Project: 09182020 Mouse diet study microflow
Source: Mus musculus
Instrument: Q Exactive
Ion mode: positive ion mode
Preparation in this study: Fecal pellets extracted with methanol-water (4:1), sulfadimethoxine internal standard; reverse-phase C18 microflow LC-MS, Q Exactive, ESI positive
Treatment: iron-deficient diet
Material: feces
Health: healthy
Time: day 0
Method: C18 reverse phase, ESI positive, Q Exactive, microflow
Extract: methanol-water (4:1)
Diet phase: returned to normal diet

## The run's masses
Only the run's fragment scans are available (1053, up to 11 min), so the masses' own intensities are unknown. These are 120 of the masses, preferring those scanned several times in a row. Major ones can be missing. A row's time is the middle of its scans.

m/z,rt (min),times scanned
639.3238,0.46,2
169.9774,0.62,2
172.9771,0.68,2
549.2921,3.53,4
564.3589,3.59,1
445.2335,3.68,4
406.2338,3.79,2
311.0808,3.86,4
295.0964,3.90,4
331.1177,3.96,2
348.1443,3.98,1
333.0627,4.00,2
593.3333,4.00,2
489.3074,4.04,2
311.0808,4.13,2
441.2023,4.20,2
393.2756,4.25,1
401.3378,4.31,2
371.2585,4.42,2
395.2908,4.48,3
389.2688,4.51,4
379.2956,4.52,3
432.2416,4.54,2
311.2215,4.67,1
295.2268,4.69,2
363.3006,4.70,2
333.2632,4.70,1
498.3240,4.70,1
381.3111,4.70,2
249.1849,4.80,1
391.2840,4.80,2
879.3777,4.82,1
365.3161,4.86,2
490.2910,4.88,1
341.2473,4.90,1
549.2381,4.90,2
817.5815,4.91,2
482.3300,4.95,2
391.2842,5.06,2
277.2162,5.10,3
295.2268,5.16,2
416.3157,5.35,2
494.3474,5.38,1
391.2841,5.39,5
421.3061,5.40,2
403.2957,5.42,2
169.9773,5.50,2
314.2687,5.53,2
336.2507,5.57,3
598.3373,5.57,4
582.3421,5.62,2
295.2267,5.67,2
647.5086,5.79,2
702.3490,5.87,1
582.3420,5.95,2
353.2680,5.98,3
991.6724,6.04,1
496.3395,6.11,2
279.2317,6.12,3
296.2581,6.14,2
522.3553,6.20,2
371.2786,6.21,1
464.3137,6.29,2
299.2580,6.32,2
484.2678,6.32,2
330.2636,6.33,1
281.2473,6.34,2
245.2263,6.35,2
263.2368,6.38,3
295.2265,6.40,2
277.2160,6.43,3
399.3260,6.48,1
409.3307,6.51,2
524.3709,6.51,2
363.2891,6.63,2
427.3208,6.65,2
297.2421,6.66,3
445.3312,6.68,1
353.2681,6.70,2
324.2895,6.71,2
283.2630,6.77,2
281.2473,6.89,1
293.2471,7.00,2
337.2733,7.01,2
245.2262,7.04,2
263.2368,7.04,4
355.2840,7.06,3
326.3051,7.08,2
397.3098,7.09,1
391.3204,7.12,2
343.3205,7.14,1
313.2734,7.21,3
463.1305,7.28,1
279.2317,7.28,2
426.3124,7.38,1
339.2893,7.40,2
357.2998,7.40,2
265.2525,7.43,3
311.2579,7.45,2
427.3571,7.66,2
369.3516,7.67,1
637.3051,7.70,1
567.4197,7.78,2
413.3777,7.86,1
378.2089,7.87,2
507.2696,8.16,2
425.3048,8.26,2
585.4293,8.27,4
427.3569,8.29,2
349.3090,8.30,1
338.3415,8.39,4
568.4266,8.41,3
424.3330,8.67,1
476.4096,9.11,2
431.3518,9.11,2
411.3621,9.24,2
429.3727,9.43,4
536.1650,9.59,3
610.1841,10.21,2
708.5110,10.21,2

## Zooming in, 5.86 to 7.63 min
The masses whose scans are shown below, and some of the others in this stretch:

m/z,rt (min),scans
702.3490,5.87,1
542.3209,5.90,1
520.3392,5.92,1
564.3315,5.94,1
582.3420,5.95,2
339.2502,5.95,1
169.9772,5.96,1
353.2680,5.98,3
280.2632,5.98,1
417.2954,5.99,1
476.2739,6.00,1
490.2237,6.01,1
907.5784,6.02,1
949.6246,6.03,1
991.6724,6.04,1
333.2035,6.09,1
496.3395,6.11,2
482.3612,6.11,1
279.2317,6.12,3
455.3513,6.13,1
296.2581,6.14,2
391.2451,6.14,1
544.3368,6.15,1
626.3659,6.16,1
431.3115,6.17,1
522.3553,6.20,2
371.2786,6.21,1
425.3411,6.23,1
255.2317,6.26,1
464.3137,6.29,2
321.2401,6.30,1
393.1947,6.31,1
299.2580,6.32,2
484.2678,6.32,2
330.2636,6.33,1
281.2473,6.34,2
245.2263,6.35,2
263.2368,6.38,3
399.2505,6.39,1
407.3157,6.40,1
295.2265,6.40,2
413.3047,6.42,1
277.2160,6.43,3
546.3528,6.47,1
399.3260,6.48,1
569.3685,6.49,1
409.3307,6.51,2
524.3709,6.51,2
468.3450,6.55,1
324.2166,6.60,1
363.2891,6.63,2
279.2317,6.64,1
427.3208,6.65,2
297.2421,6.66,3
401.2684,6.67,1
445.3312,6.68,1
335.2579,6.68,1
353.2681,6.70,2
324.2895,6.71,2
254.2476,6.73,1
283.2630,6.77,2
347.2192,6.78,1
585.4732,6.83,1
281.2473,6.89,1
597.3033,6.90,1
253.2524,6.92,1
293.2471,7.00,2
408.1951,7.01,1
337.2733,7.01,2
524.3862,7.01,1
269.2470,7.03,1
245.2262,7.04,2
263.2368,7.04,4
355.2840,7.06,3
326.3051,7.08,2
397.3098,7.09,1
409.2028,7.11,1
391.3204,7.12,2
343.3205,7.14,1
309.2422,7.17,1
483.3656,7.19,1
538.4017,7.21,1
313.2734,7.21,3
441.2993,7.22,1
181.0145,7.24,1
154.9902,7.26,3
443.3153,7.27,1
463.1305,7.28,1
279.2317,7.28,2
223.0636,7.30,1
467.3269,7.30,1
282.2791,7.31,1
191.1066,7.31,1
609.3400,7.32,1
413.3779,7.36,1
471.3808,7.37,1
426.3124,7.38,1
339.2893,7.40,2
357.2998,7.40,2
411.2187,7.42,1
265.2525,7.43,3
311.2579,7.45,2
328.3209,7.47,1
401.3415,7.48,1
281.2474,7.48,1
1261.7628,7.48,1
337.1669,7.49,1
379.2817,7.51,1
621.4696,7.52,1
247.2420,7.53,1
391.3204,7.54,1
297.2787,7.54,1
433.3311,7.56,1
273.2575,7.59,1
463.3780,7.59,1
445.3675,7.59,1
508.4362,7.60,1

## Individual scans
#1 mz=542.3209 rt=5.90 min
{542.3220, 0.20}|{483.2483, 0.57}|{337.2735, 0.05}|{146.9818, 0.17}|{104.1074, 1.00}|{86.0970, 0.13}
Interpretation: Ion C26H50NNaO7P+, likely [M+Na]+ of C26H50NO7P; structure open. Class: Glycerophospholipids.
Peak assignments: m/z 542.3220 C26H50NNaO7P+ precursor; m/z 483.2483 C23H41NaO7P+ (C3H9N lost); m/z 337.2735 C21H37O3+; m/z 146.9818 C2H5NaO4P+; m/z 104.1074 C5H14NO+; m/z 86.0970 C5H12N+

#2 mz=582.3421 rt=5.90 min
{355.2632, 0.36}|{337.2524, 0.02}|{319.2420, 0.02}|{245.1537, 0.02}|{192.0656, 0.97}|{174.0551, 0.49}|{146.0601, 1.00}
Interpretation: Ion C34H48NO7+, likely [M+H]+ of C34H47NO7; structure open. Class: Steroids and steroid derivatives.
Structure candidates for C34H47NO7 [M+H]+, most likely first: CC(CCC(=O)O)C1CCC2C3C(O)CC4CC(OC(=O)CC5C(=O)Nc6ccccc65)CCC4(C)C3CC(O)C12C (in silico) 0.17; not listed 0.83
Peak assignments: m/z 355.2632 C24H35O2+; m/z 192.0656 C10H10NO3+; m/z 174.0551 C10H8NO2+; m/z 146.0601 C9H8NO+

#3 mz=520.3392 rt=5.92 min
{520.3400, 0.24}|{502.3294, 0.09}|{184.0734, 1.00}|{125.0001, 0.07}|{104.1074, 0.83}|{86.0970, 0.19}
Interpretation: Elutes with scan 1, and the two masses fit one molecule, C26H50NO7P, as [M+Na]+ there and [M+H]+ here. LPC 18:2, C26H50NO7P, [M+H]+; lysophosphatidylcholine by its class-specific fragments.
Peak assignments: m/z 520.3400 C26H51NO7P+ precursor; m/z 502.3294 C26H49NO6P+ (H2O lost); m/z 184.0734 C5H15NO4P+; m/z 125.0001 C2H6O4P+; m/z 104.1074 C5H14NO+; m/z 86.0970 C5H12N+

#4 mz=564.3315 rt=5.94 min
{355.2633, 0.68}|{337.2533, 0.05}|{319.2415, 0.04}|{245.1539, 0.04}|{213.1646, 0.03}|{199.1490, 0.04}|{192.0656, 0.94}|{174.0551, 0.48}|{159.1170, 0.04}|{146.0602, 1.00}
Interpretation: Comes out with scan 2, and together they fit one molecule, C34H47NO7, as [M+H]+ there and [M+H-H2O]+ here. That would make the ion C34H46NO6+.
Structure candidates for C34H45NO6 [M+H]+, most likely first: CC(CCC(=O)O)C1CCC2C3C(=O)CC4CC(OC(=O)CC5C(=O)Nc6ccccc65)CCC4(C)C3CCC12C (in silico) 0.14; CC(CCC(=O)O)C1CCC2C3CCC4CC(OC(=O)CC5C(=O)Nc6ccccc65)CCC4(C)C3CC(=O)C12C (in silico) 0.05; not listed 0.81
Peak assignments: m/z 355.2633 C24H35O2+; m/z 337.2533 C24H33O+; m/z 245.1539 C16H21O2+; m/z 192.0656 C10H10NO3+; m/z 174.0551 C10H8NO2+; m/z 146.0602 C9H8NO+

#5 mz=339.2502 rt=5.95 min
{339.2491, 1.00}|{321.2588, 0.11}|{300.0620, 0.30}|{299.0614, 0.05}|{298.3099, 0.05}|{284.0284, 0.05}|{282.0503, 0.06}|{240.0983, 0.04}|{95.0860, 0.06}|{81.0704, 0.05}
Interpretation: By mass alone: 95.0860 C7H11+, 81.0704 C6H9+.

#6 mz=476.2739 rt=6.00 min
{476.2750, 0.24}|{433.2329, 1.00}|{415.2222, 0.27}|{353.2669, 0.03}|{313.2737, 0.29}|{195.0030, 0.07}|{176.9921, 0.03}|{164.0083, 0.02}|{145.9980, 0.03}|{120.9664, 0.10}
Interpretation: C21H44NO7P, seen as [M+Na]+: LPE 16:0.
Peak assignments: m/z 476.2750 C21H44NNaO7P+ precursor; m/z 433.2329 C19H39NaO7P+ (C2H5N lost); m/z 415.2222 C19H37NaO6P+ (C2H7NO lost); m/z 353.2669 C19H38NaO4+; m/z 313.2737 C19H37O3+; m/z 195.0030 C3H9NaO6P+; m/z 176.9921 C3H7NaO5P+; m/z 164.0083 C2H8NNaO4P+; m/z 145.9980 C2H6NNaO3P+

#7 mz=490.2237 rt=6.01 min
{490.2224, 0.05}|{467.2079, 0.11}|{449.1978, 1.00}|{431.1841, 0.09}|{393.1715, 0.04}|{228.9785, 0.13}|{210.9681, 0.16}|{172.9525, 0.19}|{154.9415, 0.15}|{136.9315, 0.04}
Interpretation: Formula candidates: C24H37NNaO6S+, score 0.34.

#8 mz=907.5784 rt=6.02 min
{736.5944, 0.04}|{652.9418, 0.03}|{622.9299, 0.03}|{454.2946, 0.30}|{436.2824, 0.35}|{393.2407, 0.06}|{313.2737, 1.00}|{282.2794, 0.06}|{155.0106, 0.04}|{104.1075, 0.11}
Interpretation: Comes out with scan 6, and the two masses fit one molecule, C21H44NO7P, as [M+Na]+ there and [2M+H]+ here. The ion is then C42H89N2O14P2+.
Peak assignments: m/z 454.2946 C21H45NO7P+; m/z 436.2824 C21H43NO6P+; m/z 313.2737 C19H37O3+; m/z 282.2794 C18H36NO+; m/z 104.1075 C5H14NO+

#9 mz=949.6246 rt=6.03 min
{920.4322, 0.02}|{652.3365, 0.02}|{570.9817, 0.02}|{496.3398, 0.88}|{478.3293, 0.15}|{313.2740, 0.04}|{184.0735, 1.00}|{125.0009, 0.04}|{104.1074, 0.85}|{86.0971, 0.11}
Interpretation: By mass alone: 104.1074 C5H14NO+, 86.0971 C5H12N+. Commonly read as 104.1074 (choline), though other structures fit.

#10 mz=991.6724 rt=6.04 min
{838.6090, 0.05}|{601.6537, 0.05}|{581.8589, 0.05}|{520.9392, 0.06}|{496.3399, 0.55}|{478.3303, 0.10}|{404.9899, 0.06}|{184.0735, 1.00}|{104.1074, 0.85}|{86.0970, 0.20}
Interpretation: The ion is C48H101N2O14P2+. Class: Glycerophospholipids.
Peak assignments: m/z 496.3399 C24H51NO7P+; m/z 478.3303 C24H49NO6P+; m/z 184.0735 C5H15NO4P+; m/z 104.1074 C5H14NO+; m/z 86.0970 C5H12N+

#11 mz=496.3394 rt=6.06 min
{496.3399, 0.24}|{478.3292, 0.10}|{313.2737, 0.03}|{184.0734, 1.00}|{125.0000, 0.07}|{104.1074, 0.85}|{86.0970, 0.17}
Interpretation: LPC 16:0, C24H50NO7P, [M+H]+; lysophosphatidylcholine by its class-specific fragments.
Peak assignments: m/z 496.3399 C24H51NO7P+ precursor; m/z 478.3292 C24H49NO6P+ (H2O lost); m/z 184.0734 C5H15NO4P+; m/z 125.0000 C2H6O4P+; m/z 104.1074 C5H14NO+; m/z 86.0970 C5H12N+

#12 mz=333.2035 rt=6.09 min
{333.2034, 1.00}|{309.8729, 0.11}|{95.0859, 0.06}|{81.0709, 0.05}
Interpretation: The ion is C18H30NaO4+. Another ion of the same compound would help confirm this.

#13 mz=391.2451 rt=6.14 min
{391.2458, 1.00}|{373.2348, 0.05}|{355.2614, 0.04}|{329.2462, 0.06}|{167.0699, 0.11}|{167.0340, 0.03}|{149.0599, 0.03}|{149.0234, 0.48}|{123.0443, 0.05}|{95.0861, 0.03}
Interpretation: Ion C21H36NaO5+, likely [M+Na]+ of C21H36O5; structure open.
Peak assignments: m/z 391.2458 C21H36NaO5+ precursor; m/z 373.2348 C21H34NaO4+ (H2O lost); m/z 329.2462 C20H34NaO2+ (CH2O3 lost); m/z 167.0699 C9H11O3+; m/z 167.0340 C8H7O4+; m/z 149.0599 C9H9O2+; m/z 149.0234 C8H5O3+; m/z 123.0443 C7H7O2+; m/z 95.0861 C7H11+

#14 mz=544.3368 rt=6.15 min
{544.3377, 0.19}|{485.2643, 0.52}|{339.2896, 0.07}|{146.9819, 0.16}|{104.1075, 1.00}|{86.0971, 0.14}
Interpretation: C26H52NO7P, seen as [M+Na]+: LPC 18:1.
Peak assignments: m/z 544.3377 C26H52NNaO7P+ precursor; m/z 485.2643 C23H43NaO7P+ (C3H9N lost); m/z 339.2896 C21H39O3+; m/z 146.9819 C2H5NaO4P+; m/z 104.1075 C5H14NO+; m/z 86.0971 C5H12N+

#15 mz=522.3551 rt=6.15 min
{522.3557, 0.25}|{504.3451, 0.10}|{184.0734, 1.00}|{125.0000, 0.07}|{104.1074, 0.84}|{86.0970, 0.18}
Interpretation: Appears at about the same time as scan 14, and together they fit one molecule, C26H52NO7P, as [M+Na]+ there and [M+H]+ here. [M+H]+ of LPC 18:1, C26H52NO7P (rule-based lipid annotation).
Peak assignments: m/z 522.3557 C26H53NO7P+ precursor; m/z 504.3451 C26H51NO6P+ (H2O lost); m/z 184.0734 C5H15NO4P+; m/z 125.0000 C2H6O4P+; m/z 104.1074 C5H14NO+; m/z 86.0970 C5H12N+

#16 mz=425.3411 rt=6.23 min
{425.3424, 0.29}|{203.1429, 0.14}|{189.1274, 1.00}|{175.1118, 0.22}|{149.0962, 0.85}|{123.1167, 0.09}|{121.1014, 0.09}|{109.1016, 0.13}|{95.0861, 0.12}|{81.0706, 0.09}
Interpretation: [M+H]+ of C29H44O2; a weak lead is alpha-Tocotrienol, CC(C)=CCCC(C)=CCCC(C)=CCCC1(C)CCc2c(C)c(O)c(C)c(C)c2O1 or something close to it. Class: Prenol lipids.
Structure candidates for C29H44O2 [M+H]+, most likely first: alpha-Tocotrienol, CC(C)=CCCC(C)=CCCC(C)=CCCC1(C)CCc2c(C)c(O)c(C)c(C)c2O1 0.42; CC(=CCCC(C)=CCCC(C)=CCCC1(C)CCc2c(C)cc(C)c(C)c2O1)CO (in silico) 0.10; not listed 0.48
Peak assignments: m/z 425.3424 C29H45O2+ precursor; m/z 203.1429 C14H19O+; m/z 189.1274 C13H17O+; m/z 175.1118 C12H15O+; m/z 149.0962 C10H13O+; m/z 123.1167 C9H15+; m/z 109.1016 C8H13+; m/z 95.0861 C7H11+; m/z 81.0706 C6H9+

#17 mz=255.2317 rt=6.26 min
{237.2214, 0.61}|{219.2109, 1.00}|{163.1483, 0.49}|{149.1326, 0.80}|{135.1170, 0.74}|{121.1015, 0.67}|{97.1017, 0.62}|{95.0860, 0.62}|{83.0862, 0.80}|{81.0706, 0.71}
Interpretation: The ion is C16H31O2+. Class: Fatty Acyls.
Peak assignments: m/z 237.2214 C16H29O+ (H2O lost); m/z 219.2109 C16H27+ (2 H2O lost); m/z 135.1170 C10H15+; m/z 97.1017 C7H13+; m/z 95.0860 C7H11+; m/z 83.0862 C6H11+; m/z 81.0706 C6H9+

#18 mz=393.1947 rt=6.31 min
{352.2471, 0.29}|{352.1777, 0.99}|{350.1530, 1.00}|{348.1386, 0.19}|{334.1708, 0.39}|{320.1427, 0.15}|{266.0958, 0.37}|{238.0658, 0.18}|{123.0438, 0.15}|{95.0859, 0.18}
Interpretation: Mass differences fit C2H7N to 348.1386. By mass alone: 95.0859 C7H11+.

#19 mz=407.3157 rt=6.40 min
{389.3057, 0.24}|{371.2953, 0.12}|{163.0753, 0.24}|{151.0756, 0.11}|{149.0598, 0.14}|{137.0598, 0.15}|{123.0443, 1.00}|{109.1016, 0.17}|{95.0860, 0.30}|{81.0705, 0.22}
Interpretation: The ion is C25H43O4+. Class: Fatty Acyls.
Peak assignments: m/z 389.3057 C25H41O3+ (H2O lost); m/z 371.2953 C25H39O2+ (2 H2O lost); m/z 163.0753 C10H11O2+; m/z 151.0756 C9H11O2+; m/z 149.0598 C9H9O2+; m/z 137.0598 C8H9O2+; m/z 123.0443 C7H7O2+; m/z 109.1016 C8H13+; m/z 95.0860 C7H11+; m/z 81.0705 C6H9+

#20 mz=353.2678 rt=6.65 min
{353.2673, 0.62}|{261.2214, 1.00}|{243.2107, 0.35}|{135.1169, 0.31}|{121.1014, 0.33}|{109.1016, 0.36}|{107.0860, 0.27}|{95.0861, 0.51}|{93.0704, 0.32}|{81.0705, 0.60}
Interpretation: MG 18:3, C21H36O4, [M+H]+ (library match). Class: monoacylglycerol.
Peak assignments: m/z 353.2673 C21H37O4+ precursor; m/z 261.2214 C18H29O+ (C3H8O3 lost); m/z 243.2107 C18H27+; m/z 135.1169 C10H15+; m/z 109.1016 C8H13+; m/z 107.0860 C8H11+; m/z 95.0861 C7H11+; m/z 93.0704 C7H9+; m/z 81.0705 C6H9+

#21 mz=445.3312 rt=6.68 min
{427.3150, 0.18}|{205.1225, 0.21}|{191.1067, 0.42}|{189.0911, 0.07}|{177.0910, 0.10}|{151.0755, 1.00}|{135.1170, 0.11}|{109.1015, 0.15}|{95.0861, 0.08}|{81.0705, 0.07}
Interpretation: Ion C28H45O4+, likely [M+H]+ of C28H44O4; structure open. Class: Prenol lipids.
Peak assignments: m/z 205.1225 C13H17O2+; m/z 191.1067 C12H15O2+; m/z 189.0911 C12H13O2+; m/z 177.0910 C11H13O2+; m/z 151.0755 C9H11O2+; m/z 135.1170 C10H15+; m/z 109.1015 C8H13+; m/z 95.0861 C7H11+; m/z 81.0705 C6H9+

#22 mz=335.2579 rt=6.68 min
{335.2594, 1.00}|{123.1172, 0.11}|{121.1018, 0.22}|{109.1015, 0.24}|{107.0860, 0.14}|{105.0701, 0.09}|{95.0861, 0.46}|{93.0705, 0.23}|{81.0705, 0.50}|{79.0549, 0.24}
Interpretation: Elutes with scan 20, and together they fit one molecule, C21H36O4, as [M+H]+ there and [M+H-H2O]+ here. Tentatively the lipid MG 18:3 (C21H36O4, [M+H-H2O]+).
Peak assignments: m/z 335.2594 C21H35O3+ precursor; m/z 123.1172 C9H15+; m/z 109.1015 C8H13+; m/z 107.0860 C8H11+; m/z 105.0701 C8H9+; m/z 95.0861 C7H11+; m/z 93.0705 C7H9+; m/z 81.0705 C6H9+; m/z 79.0549 C6H7+

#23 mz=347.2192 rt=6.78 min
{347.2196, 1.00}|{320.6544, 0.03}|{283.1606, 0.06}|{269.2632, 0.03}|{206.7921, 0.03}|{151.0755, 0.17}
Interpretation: Best ion formula, uncertain: C19H32NaO4+. Another ion of the same compound would help confirm this.
Peak assignments: m/z 347.2196 C19H32NaO4+ precursor; m/z 151.0755 C9H11O2+

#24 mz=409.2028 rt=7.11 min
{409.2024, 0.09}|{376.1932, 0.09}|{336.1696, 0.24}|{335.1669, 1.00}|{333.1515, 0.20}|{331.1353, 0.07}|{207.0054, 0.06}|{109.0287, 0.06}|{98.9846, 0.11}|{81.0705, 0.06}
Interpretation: By mass alone: 109.0287 C6H5O2+, 81.0705 C6H9+.

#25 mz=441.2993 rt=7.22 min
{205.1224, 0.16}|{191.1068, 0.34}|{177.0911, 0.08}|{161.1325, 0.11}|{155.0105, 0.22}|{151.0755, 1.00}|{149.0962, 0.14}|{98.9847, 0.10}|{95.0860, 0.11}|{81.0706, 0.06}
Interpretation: [M+H]+ of C28H40O4; a weak lead is 13'-carboxy-gamma-tocotrienol, CC(=CCCC(C)=CCCC1(C)CCc2cc(O)c(C)c(C)c2O1)CCC=C(C)C(=O)O or something close to it. Class: Prenol lipids.
Structure candidates for C28H40O4 [M+H]+, most likely first: 13'-carboxy-gamma-tocotrienol, CC(=CCCC(C)=CCCC1(C)CCc2cc(O)c(C)c(C)c2O1)CCC=C(C)C(=O)O 0.41; CC(=CCCC(C)=CCCC1(C)CCc2c(C)c(O)cc(C)c2O1)CCC=C(C)C(=O)O 0.05; not listed 0.54
Peak assignments: m/z 205.1224 C13H17O2+; m/z 191.1068 C12H15O2+; m/z 177.0911 C11H13O2+; m/z 161.1325 C12H17+; m/z 151.0755 C9H11O2+; m/z 149.0962 C10H13O+; m/z 95.0860 C7H11+; m/z 81.0706 C6H9+

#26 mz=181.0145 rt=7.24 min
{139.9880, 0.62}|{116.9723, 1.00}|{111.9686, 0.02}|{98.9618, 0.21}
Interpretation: Likely inorganic or metal-containing ion.

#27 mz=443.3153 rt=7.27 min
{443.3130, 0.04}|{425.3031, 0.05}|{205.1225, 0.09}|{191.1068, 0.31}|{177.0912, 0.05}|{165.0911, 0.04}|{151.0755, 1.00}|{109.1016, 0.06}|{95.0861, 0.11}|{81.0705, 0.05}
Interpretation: Ion C28H43O4+, likely [M+H]+ of C28H42O4; structure open. Class: Prenol lipids.
Structure candidates for C28H42O4 [M+H]+, most likely first: CC(=CCCC1(C)CCc2c(C)c(O)cc(C)c2O1)CCC=C(C)CCCC(C)C(=O)O 0.14; CC(=CCCC1(C)CCc2cc(O)c(C)c(C)c2O1)CCC=C(C)CCCC(C)C(=O)O (in silico) 0.10; COC(=O)C(C)CCCC(C)=CCCC(C)=CCCC1(C)CCc2cc(O)cc(C)c2O1 0.08; COc1cc(C)c2c(c1)CCC(C)(CCC=C(C)CCC=C(C)CCCC(C)C(=O)O)O2 0.07; not listed 0.61
Peak assignments: m/z 443.3130 C28H43O4+ precursor; m/z 205.1225 C13H17O2+; m/z 191.1068 C12H15O2+; m/z 177.0912 C11H13O2+; m/z 165.0911 C10H13O2+; m/z 151.0755 C9H11O2+; m/z 109.1016 C8H13+; m/z 95.0861 C7H11+; m/z 81.0705 C6H9+

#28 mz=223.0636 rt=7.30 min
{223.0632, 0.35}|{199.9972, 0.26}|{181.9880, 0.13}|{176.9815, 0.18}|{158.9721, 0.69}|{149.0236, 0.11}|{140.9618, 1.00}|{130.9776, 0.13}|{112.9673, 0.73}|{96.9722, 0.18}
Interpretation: Unknown.

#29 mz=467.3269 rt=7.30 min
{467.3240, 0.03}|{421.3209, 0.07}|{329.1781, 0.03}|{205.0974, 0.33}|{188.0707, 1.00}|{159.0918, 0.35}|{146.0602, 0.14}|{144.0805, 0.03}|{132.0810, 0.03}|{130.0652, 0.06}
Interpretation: Tentatively the lipid FA 18:2 amide of tryptophan (C29H42N2O3, [M+H]+).
Peak assignments: m/z 467.3240 C29H43N2O3+ precursor; m/z 421.3209 C28H41N2O+ (CH2O2 lost); m/z 205.0974 C11H13N2O2+; m/z 188.0707 C11H10NO2+; m/z 159.0918 C10H11N2+; m/z 146.0602 C9H8NO+; m/z 130.0652 C9H8N+

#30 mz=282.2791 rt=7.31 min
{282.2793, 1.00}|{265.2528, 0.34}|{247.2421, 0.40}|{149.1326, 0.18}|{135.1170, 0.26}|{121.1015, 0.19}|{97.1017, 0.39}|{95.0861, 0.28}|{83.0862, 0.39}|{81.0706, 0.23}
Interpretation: Tentatively the lipid FA 18:1 amide (C18H35NO, [M+H]+).
Peak assignments: m/z 282.2793 C18H36NO+ precursor; m/z 265.2528 C18H33O+ (NH3 lost); m/z 247.2421 C18H31+ (H2O + NH3 lost); m/z 149.1326 C11H17+; m/z 135.1170 C10H15+; m/z 97.1017 C7H13+; m/z 95.0861 C7H11+; m/z 83.0862 C6H11+; m/z 81.0706 C6H9+

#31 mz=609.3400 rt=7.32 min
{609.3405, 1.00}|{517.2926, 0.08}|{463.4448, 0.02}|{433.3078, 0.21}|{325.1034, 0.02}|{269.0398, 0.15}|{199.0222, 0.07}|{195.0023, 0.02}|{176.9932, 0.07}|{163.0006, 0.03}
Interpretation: Ion C34H50NaO8+, likely [M+Na]+ of C34H50O8; structure open.
Peak assignments: m/z 609.3405 C34H50NaO8+ precursor; m/z 517.2926 C31H42NaO5+ (C3H8O3 lost); m/z 433.3078 C28H42NaO2+; m/z 199.0222 C6H8NaO6+; m/z 163.0006 C6H4NaO4+

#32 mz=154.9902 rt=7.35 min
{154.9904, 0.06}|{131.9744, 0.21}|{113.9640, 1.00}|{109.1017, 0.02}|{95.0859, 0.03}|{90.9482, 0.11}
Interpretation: Likely inorganic or metal-containing ion.

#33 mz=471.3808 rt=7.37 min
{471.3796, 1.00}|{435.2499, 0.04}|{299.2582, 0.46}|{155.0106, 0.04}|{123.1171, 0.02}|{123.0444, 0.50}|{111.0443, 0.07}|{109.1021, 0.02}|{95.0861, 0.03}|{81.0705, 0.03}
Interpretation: By mass alone: 123.0444 C7H7O2+, 111.0443 C6H7O2+, 95.0861 C7H11+, 81.0705 C6H9+. Formula candidates: C29H52NaO3+, score 0.14.

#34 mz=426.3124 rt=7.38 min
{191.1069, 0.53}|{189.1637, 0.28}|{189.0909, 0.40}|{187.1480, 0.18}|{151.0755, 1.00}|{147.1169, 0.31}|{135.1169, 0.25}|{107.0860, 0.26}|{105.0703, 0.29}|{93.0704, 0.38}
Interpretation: By mass alone: 147.1169 C11H15+, 135.1169 C10H15+, 107.0860 C8H11+, 105.0703 C8H9+, 93.0704 C7H9+. Formula candidates: C26H40N3O2+, score 0.46.

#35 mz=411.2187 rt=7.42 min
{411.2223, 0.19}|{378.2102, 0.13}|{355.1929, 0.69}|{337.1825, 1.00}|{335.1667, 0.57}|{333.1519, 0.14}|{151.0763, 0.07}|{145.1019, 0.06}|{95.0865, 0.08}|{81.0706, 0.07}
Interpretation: By mass alone: 151.0763 C9H11O2+, 145.1019 C11H13+, 81.0706 C6H9+.

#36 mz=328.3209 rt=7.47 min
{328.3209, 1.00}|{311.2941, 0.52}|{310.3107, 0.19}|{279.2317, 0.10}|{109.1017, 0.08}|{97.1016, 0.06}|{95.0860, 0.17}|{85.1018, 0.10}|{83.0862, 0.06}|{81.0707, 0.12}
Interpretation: The ion is C20H42NO2+. Class: Organonitrogen compounds.
Peak assignments: m/z 328.3209 C20H42NO2+ precursor; m/z 310.3107 C20H40NO+ (H2O lost); m/z 109.1017 C8H13+; m/z 97.1016 C7H13+; m/z 95.0860 C7H11+; m/z 85.1018 C6H13+; m/z 83.0862 C6H11+; m/z 81.0707 C6H9+

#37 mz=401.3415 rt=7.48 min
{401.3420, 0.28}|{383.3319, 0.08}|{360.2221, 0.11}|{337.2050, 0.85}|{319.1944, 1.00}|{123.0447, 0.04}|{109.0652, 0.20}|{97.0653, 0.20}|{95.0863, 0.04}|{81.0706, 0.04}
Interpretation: Ion C27H45O2+, likely [M+H]+ of C27H44O2; structure open. Some main peaks are unassigned, so the spectrum may be mixed.

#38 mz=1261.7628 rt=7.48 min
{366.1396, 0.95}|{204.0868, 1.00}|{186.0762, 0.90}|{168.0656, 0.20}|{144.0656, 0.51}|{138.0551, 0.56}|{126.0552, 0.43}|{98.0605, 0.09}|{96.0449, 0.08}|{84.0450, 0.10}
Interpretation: By mass alone: 168.0656 C8H10NO3+, 144.0656 C6H10NO3+, 138.0551 C7H8NO2+, 126.0552 C6H8NO2+, 98.0605 C5H8NO+, 96.0449 C5H6NO+, 84.0450 C4H6NO+.

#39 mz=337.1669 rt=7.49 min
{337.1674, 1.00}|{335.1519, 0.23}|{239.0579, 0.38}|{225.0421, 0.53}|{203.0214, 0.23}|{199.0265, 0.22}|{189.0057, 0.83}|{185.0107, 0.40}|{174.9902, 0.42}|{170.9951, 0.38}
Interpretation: Likely metal adduct ion.

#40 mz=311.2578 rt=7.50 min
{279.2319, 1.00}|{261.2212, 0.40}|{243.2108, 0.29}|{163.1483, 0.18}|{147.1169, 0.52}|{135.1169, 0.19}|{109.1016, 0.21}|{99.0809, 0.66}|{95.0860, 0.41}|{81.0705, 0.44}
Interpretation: Tentatively the lipid FA 18:2;O methyl ester (C19H34O3, [M+H]+).
Peak assignments: m/z 279.2319 C18H31O2+ (CH4O lost); m/z 261.2212 C18H29O+; m/z 243.2108 C18H27+; m/z 163.1483 C12H19+; m/z 147.1169 C11H15+; m/z 135.1169 C10H15+; m/z 109.1016 C8H13+; m/z 99.0809 C6H11O+; m/z 95.0860 C7H11+; m/z 81.0705 C6H9+

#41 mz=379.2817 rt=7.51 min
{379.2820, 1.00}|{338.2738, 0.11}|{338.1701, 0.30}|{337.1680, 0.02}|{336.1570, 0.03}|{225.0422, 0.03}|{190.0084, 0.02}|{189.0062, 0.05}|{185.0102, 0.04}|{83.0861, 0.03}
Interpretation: The ion is C21H40NaO4+. Another ion of the same compound would help confirm this.

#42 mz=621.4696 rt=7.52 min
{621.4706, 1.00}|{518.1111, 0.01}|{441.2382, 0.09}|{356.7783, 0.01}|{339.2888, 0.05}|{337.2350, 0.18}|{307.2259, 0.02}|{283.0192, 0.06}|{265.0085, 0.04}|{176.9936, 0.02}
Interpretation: Best ion formula, uncertain: C35H66NaO7+.
Peak assignments: m/z 621.4706 C35H66NaO7+ precursor; m/z 339.2888 C19H40NaO3+; m/z 337.2350 C18H34NaO4+; m/z 307.2259 C17H32NaO3+

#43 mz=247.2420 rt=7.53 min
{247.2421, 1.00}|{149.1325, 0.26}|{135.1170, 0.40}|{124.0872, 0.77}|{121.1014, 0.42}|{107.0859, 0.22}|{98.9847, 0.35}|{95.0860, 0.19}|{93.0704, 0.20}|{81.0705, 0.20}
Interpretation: The ion is C18H31+.
Peak assignments: m/z 247.2421 C18H31+ precursor; m/z 149.1325 C11H17+ (C7H14 lost); m/z 135.1170 C10H15+; m/z 107.0859 C8H11+; m/z 95.0860 C7H11+; m/z 93.0704 C7H9+; m/z 81.0705 C6H9+

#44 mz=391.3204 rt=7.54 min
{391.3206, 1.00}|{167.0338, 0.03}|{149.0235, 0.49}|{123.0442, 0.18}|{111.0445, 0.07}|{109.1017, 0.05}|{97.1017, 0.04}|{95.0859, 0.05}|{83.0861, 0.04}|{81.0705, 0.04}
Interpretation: Ion C25H43O3+, likely [M+H]+ of C25H42O3; structure open.

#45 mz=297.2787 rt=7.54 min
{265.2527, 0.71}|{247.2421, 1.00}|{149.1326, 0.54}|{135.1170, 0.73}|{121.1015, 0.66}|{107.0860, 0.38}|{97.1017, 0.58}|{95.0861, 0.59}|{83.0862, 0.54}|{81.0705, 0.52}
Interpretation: Ion C19H37O2+, likely [M+H]+ of C19H36O2; structure open.
Peak assignments: m/z 265.2527 C18H33O+ (CH4O lost); m/z 247.2421 C18H31+; m/z 149.1326 C11H17+; m/z 135.1170 C10H15+; m/z 107.0860 C8H11+; m/z 97.1017 C7H13+; m/z 95.0861 C7H11+; m/z 83.0862 C6H11+; m/z 81.0705 C6H9+

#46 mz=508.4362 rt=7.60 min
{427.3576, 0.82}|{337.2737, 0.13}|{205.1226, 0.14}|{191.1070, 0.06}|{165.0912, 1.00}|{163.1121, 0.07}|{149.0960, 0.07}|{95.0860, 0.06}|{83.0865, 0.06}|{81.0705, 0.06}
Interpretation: Ion C31H58NO4+, likely [M+NH4]+ of C31H54O4; structure open. Class: Prenol lipids.
Peak assignments: m/z 427.3576 C29H47O2+; m/z 337.2737 C21H37O3+; m/z 205.1226 C13H17O2+; m/z 191.1070 C12H15O2+; m/z 165.0912 C10H13O2+; m/z 163.1121 C11H15O+; m/z 149.0960 C10H13O+; m/z 95.0860 C7H11+; m/z 83.0865 C6H11+; m/z 81.0705 C6H9+

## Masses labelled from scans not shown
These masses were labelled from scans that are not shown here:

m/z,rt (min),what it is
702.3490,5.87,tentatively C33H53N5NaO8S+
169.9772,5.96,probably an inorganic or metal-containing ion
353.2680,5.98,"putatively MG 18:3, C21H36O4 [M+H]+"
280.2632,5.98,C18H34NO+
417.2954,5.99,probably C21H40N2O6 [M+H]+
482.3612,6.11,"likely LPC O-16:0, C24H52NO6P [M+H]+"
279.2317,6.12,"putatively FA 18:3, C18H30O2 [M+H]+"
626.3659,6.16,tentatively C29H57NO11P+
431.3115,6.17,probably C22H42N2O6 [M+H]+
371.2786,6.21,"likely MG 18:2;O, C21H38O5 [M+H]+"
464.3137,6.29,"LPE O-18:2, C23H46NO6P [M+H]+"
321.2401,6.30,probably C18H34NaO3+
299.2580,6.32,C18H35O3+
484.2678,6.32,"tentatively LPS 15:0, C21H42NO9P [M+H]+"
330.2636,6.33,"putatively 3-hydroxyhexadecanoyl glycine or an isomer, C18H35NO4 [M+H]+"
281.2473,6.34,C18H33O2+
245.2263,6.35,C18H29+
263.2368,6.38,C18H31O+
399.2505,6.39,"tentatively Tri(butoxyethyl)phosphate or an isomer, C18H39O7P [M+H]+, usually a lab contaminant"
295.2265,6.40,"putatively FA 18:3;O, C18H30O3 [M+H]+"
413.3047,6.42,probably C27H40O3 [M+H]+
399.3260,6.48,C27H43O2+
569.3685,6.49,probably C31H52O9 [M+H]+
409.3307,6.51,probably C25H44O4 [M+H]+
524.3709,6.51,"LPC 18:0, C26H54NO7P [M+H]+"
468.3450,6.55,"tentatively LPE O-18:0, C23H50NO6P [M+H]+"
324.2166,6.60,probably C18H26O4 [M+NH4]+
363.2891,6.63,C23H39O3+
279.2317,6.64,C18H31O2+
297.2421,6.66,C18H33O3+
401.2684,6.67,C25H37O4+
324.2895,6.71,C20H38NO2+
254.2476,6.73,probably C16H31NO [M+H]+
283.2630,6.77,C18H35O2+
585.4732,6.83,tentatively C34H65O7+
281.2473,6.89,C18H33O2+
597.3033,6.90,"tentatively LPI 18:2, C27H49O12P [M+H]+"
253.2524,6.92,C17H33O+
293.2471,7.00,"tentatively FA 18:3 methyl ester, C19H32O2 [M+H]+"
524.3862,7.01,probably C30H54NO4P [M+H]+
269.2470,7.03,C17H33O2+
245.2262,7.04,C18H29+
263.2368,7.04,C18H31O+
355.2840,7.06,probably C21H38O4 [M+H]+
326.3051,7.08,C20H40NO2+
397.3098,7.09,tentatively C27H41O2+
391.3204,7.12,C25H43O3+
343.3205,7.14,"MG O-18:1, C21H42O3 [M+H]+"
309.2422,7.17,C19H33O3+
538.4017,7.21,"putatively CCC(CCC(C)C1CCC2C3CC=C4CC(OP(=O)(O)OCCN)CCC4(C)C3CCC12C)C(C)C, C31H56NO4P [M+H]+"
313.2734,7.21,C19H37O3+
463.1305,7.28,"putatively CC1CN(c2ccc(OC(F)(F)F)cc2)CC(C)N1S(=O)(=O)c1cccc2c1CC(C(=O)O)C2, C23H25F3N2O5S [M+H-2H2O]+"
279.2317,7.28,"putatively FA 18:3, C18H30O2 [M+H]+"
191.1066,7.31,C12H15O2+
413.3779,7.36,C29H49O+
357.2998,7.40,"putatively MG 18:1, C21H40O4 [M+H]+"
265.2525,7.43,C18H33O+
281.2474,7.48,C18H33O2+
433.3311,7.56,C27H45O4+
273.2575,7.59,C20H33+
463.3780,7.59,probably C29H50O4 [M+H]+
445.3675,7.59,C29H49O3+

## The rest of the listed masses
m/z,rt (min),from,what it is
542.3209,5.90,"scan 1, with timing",probably [M+Na]+ of the molecule that gives 520.3392 (LPC 18:2)
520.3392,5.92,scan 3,"LPC 18:2, C26H50NO7P [M+H]+"
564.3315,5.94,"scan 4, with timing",probably [M+H-H2O]+ of the molecule that gives 582.3420 (C34H47NO7)
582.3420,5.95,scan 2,probably C34H47NO7 [M+H]+
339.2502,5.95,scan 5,unlabelled
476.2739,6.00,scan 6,"putatively LPE 16:0, C21H44NO7P [M+Na]+"
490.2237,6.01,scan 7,unlabelled
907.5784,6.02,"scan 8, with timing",probably [2M+H]+ of the molecule that gives 476.2739 (putatively LPE 16:0)
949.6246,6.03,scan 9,unlabelled
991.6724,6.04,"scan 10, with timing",probably [2M+H]+ of the molecule that gives 496.3395 (LPC 16:0)
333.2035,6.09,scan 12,probably C18H30NaO4+
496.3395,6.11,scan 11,"LPC 16:0, C24H50NO7P [M+H]+"
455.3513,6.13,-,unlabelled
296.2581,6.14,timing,probably [M+NH4]+ of the molecule that gives 279.2317 (putatively FA 18:3)
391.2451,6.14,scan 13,probably C21H36O5 [M+Na]+
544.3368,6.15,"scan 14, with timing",probably [M+Na]+ of the molecule that gives 522.3553 (LPC 18:1)
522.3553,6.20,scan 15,"LPC 18:1, C26H52NO7P [M+H]+"
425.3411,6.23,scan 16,"tentatively alpha-Tocotrienol or an isomer, C29H44O2 [M+H]+"
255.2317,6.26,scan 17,C16H31O2+
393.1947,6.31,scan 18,unlabelled
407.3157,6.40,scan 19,C25H43O4+
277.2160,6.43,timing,probably [M+H-H2O]+ of the molecule that gives 295.2265 (putatively FA 18:3;O)
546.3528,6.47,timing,probably [M+Na]+ of the molecule that gives 524.3709 (LPC 18:0)
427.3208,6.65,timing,probably [M+H-H2O]+ of the molecule that gives 445.3312 (C28H44O4)
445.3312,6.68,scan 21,probably C28H44O4 [M+H]+
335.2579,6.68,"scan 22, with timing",probably [M+H-H2O]+ of the molecule that gives 353.2681 (putatively MG 18:3)
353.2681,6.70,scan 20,"putatively MG 18:3, C21H36O4 [M+H]+"
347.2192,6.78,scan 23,tentatively C19H32NaO4+
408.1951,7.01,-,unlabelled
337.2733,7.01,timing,probably [M+H-H2O]+ of the molecule that gives 355.2840 (C21H38O4)
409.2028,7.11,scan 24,unlabelled
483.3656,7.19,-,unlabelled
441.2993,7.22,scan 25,"tentatively 13'-carboxy-gamma-tocotrienol or an isomer, C28H40O4 [M+H]+"
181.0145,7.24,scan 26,probably an inorganic or metal-containing ion
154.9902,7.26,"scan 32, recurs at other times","probably an inorganic or metal-containing ion (perhaps background, or a peak's tail)"
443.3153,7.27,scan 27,probably C28H42O4 [M+H]+
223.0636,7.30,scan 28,unlabelled
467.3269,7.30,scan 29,"tentatively FA 18:2 amide of tryptophan, C29H42N2O3 [M+H]+"
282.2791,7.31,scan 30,"tentatively FA 18:1 amide, C18H35NO [M+H]+, usually a lab contaminant"
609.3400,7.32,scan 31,probably C34H50O8 [M+Na]+
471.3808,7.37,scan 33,unlabelled
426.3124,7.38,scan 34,unlabelled
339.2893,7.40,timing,probably [M+H-H2O]+ of the molecule that gives 357.2998 (putatively MG 18:1)
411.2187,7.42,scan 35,unlabelled
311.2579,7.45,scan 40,"tentatively FA 18:2;O methyl ester, C19H34O3 [M+H]+"
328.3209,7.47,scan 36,C20H42NO2+
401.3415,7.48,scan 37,probably C27H44O2 [M+H]+ (the spectrum may be mixed)
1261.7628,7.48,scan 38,unlabelled
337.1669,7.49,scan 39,probably a metal adduct ion
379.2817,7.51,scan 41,probably C21H40NaO4+
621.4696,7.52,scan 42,tentatively C35H66NaO7+
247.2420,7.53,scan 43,C18H31+
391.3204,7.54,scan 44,probably C25H42O3 [M+H]+
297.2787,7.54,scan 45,probably C19H36O2 [M+H]+
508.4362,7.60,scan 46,probably C31H54O4 [M+NH4]+

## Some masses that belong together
- At 5.92 min, 2 masses probably come from one molecule, LPC 18:2 (C26H50NO7P): 520.3392 [M+H]+ and 542.3209 [M+Na]+.
- At 5.95 min, 2 masses probably come from one molecule, C34H47NO7: 582.3420 [M+H]+ and 564.3315 [M+H-H2O]+.
- At 6.00 min, 2 masses probably come from one molecule, putatively LPE 16:0 (C21H44NO7P): 476.2739 [M+Na]+ and 907.5784 [2M+H]+.
- At 6.11 min, 2 masses probably come from one molecule, LPC 16:0 (C24H50NO7P): 496.3395 [M+H]+ and 991.6724 [2M+H]+.
- At 6.12 min, 2 masses probably come from one molecule, putatively FA 18:3 (C18H30O2): 279.2317 [M+H]+ and 296.2581 [M+NH4]+.
- At 6.20 min, 2 masses probably come from one molecule, LPC 18:1 (C26H52NO7P): 522.3553 [M+H]+ and 544.3368 [M+Na]+.
- At 6.40 min, 2 masses probably come from one molecule, putatively FA 18:3;O (C18H30O3): 295.2265 [M+H]+ and 277.2160 [M+H-H2O]+.
- At 6.51 min, 2 masses probably come from one molecule, LPC 18:0 (C26H54NO7P): 524.3709 [M+H]+ and 546.3528 [M+Na]+.
- At 6.68 min, 2 masses probably come from one molecule, C28H44O4: 445.3312 [M+H]+ and 427.3208 [M+H-H2O]+.
- At 6.70 min, 2 masses probably come from one molecule, putatively MG 18:3 (C21H36O4): 353.2681 [M+H]+ and 335.2579 [M+H-H2O]+.
- At 7.06 min, 2 masses probably come from one molecule, C21H38O4: 355.2840 [M+H]+ and 337.2733 [M+H-H2O]+.
- At 7.40 min, 2 masses probably come from one molecule, putatively MG 18:1 (C21H40O4): 357.2998 [M+H]+ and 339.2893 [M+H-H2O]+.